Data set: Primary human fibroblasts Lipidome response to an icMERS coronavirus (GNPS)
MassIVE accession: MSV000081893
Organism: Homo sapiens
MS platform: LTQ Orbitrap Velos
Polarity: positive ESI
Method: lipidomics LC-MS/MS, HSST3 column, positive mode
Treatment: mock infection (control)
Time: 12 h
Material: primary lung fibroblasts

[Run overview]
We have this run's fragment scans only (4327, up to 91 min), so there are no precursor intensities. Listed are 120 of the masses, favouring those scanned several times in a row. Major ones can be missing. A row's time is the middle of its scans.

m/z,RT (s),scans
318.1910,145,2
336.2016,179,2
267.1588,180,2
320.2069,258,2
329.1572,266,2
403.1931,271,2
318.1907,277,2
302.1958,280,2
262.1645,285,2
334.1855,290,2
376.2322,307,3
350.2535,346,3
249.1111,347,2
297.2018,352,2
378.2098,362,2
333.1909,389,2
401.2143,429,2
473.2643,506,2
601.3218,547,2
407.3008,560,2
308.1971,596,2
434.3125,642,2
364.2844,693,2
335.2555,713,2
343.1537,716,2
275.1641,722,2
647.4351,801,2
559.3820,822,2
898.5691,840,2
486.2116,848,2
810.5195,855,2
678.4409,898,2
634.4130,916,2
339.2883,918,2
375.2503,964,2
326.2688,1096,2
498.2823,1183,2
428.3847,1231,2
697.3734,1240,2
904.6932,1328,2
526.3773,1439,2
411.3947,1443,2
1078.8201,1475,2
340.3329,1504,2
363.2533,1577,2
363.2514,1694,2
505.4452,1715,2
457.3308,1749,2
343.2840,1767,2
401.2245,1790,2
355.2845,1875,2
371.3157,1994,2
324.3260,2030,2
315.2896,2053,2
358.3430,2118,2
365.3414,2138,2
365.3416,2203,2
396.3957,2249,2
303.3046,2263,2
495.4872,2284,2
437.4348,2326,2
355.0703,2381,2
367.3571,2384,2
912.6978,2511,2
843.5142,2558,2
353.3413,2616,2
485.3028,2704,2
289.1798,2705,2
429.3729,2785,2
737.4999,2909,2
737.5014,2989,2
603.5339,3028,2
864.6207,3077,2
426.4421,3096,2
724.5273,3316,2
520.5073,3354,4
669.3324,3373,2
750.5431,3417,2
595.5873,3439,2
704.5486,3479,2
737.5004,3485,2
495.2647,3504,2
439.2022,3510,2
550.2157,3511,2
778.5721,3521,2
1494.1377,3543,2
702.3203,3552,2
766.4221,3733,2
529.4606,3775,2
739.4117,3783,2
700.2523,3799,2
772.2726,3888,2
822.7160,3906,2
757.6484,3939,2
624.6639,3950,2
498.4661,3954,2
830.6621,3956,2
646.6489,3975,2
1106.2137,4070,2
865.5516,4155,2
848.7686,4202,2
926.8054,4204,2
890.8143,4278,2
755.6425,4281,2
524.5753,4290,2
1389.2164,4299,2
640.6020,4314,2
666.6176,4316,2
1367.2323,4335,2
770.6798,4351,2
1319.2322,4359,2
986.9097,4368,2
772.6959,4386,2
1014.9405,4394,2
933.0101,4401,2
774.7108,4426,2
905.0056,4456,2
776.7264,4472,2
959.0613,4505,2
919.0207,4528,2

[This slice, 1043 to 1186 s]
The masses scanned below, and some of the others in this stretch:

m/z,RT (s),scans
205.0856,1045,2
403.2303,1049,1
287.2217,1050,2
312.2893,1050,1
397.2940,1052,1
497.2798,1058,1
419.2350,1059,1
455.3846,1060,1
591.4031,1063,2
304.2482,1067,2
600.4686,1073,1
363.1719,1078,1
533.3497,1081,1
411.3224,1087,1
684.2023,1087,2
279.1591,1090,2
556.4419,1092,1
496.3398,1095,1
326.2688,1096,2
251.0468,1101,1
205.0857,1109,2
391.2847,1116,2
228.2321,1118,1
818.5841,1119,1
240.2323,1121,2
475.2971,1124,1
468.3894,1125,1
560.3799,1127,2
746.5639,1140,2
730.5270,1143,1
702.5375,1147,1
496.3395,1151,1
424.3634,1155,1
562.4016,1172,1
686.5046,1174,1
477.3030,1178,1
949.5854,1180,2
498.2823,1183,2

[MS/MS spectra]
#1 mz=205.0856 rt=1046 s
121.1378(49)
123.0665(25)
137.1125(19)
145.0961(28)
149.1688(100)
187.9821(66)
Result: Ion formula C12H13O3+; adduct and structure open. This scan alone may not settle the call. Some main peaks are unassigned, so the spectrum may be mixed.

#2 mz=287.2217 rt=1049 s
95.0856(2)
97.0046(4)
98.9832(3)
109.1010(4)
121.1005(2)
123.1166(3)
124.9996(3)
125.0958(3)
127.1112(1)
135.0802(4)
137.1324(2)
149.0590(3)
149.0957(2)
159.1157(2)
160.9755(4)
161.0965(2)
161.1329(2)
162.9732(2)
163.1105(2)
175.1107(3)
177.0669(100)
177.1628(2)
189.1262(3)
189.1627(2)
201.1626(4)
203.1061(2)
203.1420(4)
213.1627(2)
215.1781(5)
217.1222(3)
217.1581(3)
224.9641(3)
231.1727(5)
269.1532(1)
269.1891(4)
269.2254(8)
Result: Ion formula C16H31O4+; adduct and structure open. This scan alone may not settle the call.

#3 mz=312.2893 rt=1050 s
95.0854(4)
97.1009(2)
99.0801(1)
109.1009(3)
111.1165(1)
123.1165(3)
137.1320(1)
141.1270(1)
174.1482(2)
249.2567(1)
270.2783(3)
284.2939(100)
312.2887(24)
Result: Ion C19H38NO2+, likely [M+H]+ of C19H37NO2; structure open.
Chance of each structure for C19H37NO2 [M+H]+:
- N-formyloctadecanamide, CCCCCCCCCCCCCCCCCC(=O)NC=O 12%
- something else 88%
Peak formulas, by exact mass:
- 284.2939 C18H38NO+ (CO lost)
- 312.2887 precursor

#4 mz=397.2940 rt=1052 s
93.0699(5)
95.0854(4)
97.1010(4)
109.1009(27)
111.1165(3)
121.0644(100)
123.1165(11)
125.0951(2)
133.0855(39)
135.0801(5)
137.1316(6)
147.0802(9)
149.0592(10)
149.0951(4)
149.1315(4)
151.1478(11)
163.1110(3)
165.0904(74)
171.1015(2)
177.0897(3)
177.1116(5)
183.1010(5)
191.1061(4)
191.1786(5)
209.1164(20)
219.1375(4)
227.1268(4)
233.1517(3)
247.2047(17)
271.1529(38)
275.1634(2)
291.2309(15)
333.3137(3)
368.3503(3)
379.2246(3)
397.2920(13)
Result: [M+H]+ of C23H40O5; a weak lead is nonoxynol 4, CCCCCCCCCc1ccc(OCCOCCOCCOCCO)cc1 or something close to it.
Chance of each structure for C23H40O5 [M+H]+:
- nonoxynol 4, CCCCCCCCCc1ccc(OCCOCCOCCOCCO)cc1 5%
- CCCCCCC(C)(C)c1ccc(OCCOCCOCCOCCO)cc1 5%
- something else 90%
Peak formulas, by exact mass:
- 93.0699 C7H9+
- 95.0854 C7H11+
- 97.1010 C7H13+
- 109.1009 C8H13+
- 121.0644 C8H9O+
- 123.1165 C9H15+
- 135.0801 C9H11O+
- 137.1316 C10H17+
- 147.0802 C10H11O+
- 149.0592 C9H9O2+
- 151.1478 C11H19+
- 165.0904 C10H13O2+
- 183.1010 C10H15O3+
- 191.1061 C12H15O2+
- 191.1786 C14H23+
- 209.1164 C12H17O3+ (C11H24O2 lost)
- 227.1268 C12H19O4+ (C11H22O lost)
- 247.2047 C17H27O+ (C6H14O4 lost)
- 271.1529 C14H23O5+ (C9H18 lost)
- 291.2309 C19H31O2+ (C4H10O3 lost)
- 397.2920 precursor

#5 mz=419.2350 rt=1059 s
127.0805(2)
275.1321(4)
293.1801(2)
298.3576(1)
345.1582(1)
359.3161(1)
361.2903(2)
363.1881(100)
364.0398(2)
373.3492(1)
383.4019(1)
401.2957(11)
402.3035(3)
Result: Ion formula probably C24H36O4P+. This scan alone may not settle the call.

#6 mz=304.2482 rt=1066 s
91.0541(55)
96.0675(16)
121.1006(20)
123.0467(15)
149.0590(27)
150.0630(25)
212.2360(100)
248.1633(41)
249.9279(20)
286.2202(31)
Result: Low-mass fragments fit 91.0541 C7H7+.

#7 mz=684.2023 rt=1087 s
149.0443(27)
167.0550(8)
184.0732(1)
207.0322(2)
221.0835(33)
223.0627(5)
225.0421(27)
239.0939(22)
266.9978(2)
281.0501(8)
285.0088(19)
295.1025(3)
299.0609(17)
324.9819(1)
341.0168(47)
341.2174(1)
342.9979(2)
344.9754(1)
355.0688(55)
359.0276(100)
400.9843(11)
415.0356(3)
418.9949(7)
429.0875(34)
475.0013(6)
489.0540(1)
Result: Likely siloxane background ion.

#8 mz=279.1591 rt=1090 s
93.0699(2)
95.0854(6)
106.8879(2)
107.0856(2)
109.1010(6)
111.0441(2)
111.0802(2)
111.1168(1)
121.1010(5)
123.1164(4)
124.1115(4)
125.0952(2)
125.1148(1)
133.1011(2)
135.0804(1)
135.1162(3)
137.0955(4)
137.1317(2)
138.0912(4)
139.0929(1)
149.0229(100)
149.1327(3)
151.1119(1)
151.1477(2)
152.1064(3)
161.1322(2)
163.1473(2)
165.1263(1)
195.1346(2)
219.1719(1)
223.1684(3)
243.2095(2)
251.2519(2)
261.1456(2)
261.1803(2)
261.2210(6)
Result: Ion C16H23O4+, likely [M+H]+ of C16H22O4; structure open.
Peak formulas, by exact mass:
- 95.0854 C7H11+ (C9H12O4 lost)
- 109.1010 C8H13+ (C8H10O4 lost)
- 121.1010 C9H13+ (C7H10O4 lost)
- 123.1164 C9H15+ (C7H8O4 lost)
- 149.0229 C8H5O3+ (C8H18O lost)

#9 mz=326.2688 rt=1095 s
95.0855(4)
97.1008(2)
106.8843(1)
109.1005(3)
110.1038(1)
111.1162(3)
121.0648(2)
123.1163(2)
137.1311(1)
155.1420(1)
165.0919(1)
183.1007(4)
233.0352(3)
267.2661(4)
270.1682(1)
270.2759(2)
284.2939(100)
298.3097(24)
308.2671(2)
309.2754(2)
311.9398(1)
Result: Ion formula C19H36NO3+; adduct and structure open. This scan alone may not settle the call.

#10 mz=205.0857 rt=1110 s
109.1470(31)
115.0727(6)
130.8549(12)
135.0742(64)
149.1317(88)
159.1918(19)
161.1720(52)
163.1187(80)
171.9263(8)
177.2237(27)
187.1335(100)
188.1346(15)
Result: Ion formula C12H13O3+; adduct and structure open. This scan alone may not settle the call. Some main peaks are unassigned, so the spectrum may be mixed.

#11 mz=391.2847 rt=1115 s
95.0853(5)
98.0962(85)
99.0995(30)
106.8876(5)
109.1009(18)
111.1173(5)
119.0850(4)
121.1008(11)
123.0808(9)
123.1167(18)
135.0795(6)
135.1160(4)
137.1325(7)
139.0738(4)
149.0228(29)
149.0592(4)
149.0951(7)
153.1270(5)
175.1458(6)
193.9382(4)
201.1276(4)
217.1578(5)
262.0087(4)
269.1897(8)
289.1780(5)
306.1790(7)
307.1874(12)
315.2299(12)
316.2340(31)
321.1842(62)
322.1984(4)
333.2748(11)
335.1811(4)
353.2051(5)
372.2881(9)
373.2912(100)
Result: Ion formula probably C24H39O4+. This scan alone may not settle the call.

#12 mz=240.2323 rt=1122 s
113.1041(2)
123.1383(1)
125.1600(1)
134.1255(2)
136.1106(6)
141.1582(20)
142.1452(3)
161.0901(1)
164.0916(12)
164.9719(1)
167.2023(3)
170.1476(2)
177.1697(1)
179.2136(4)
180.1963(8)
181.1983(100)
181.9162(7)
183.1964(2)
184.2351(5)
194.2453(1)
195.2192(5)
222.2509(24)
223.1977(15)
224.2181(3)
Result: Ion formula probably C15H30NO+. This scan alone may not settle the call. Some main peaks are unassigned, so the spectrum may be mixed.

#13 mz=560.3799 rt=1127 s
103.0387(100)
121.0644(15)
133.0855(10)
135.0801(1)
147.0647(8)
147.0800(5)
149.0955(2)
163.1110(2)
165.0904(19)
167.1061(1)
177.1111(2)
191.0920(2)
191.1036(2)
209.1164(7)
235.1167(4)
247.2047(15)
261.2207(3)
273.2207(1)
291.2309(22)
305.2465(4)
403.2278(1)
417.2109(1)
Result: [M+NH4]+ of C29H50O9; a weak lead is CCCCCCCCCc1ccc(OCCOCCOCCOCCOCCOCCOCC(=O)O)cc1 or something close to it.
Chance of each structure for C29H50O9 [M+NH4]+:
- CCCCCCCCCc1ccc(OCCOCCOCCOCCOCCOCCOCC(=O)O)cc1 13%
- CCC(C)CCC(CC)c1ccc(OCCOCCOCCOCCOCCOCCOCC(=O)O)cc1 6%
- something else 81%
Peak formulas, by exact mass:
- 103.0387 C4H7O3+
- 121.0644 C8H9O+
- 133.0855 C6H13O3+
- 147.0647 C6H11O4+
- 147.0800 C10H11O+
- 165.0904 C10H13O2+
- 209.1164 C12H17O3+
- 235.1167 C10H19O6+
- 247.2047 C17H27O+
- 291.2309 C19H31O2+

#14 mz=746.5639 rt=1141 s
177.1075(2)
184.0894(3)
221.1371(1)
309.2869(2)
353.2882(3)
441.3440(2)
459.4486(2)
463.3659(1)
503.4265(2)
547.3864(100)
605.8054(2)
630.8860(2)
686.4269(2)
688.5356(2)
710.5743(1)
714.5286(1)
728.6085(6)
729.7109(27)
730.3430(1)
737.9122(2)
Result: Ion formula probably C37H80NO13+. This scan alone may not settle the call. Some main peaks are unassigned, so the spectrum may be mixed.

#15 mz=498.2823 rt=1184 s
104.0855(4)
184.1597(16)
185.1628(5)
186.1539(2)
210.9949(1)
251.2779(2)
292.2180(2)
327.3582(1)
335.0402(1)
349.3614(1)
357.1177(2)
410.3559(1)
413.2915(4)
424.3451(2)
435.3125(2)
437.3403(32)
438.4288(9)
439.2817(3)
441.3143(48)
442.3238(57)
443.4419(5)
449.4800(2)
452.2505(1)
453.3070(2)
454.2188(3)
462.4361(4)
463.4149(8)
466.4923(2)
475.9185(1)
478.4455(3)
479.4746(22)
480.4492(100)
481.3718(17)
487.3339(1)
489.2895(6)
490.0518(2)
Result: Ion formula probably C22H45NO9P+. Some main peaks are unassigned, so the spectrum may be mixed.

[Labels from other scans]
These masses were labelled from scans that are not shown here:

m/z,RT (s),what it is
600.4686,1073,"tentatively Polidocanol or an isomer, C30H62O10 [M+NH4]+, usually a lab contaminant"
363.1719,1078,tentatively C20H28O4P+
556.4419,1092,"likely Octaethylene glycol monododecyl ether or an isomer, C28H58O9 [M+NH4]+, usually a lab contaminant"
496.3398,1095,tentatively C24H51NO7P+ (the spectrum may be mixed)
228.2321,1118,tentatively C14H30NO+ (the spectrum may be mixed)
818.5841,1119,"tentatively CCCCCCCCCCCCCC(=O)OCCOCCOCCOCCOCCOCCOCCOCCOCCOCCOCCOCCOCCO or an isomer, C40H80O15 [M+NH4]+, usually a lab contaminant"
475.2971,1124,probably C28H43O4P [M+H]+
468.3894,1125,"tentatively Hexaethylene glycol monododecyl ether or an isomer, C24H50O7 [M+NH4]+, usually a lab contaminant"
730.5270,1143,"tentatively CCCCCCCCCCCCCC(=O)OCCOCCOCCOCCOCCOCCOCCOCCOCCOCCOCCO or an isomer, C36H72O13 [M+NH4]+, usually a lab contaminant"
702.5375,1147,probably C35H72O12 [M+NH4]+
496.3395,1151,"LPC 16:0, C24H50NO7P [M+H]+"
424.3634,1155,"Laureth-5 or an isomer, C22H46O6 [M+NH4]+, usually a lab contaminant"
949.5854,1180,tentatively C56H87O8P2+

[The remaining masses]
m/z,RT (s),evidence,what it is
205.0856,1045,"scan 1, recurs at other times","probably C12H13O3+ (the spectrum may be mixed) (perhaps background, or a peak's tail)"
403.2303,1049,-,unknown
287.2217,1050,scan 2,probably C16H31O4+
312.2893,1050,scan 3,probably C19H37NO2 [M+H]+
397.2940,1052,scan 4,"tentatively nonoxynol 4 or an isomer, C23H40O5 [M+H]+, usually a lab contaminant"
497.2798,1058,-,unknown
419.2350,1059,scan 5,tentatively C24H36O4P+
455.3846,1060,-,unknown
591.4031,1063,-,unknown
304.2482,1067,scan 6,unknown
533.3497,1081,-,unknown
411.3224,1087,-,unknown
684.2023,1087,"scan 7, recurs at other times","probably a siloxane background ion (perhaps background, or a peak's tail)"
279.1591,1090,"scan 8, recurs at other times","probably C16H22O4 [M+H]+ (perhaps background, or a peak's tail)"
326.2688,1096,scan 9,probably C19H36NO3+
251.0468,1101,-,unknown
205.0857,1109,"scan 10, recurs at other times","probably C12H13O3+ (the spectrum may be mixed) (perhaps background, or a peak's tail)"
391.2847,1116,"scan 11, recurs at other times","tentatively C24H39O4+ (perhaps background, or a peak's tail)"
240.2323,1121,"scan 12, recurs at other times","tentatively C15H30NO+ (the spectrum may be mixed) (perhaps background, or a peak's tail)"
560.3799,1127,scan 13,"tentatively CCCCCCCCCc1ccc(OCCOCCOCCOCCOCCOCCOCC(=O)O)cc1 or an isomer, C29H50O9 [M+NH4]+, usually a lab contaminant"
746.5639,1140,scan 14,tentatively C37H80NO13+ (the spectrum may be mixed)
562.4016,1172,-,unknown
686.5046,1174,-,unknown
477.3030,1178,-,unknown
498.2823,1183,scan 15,tentatively C22H45NO9P+ (the spectrum may be mixed)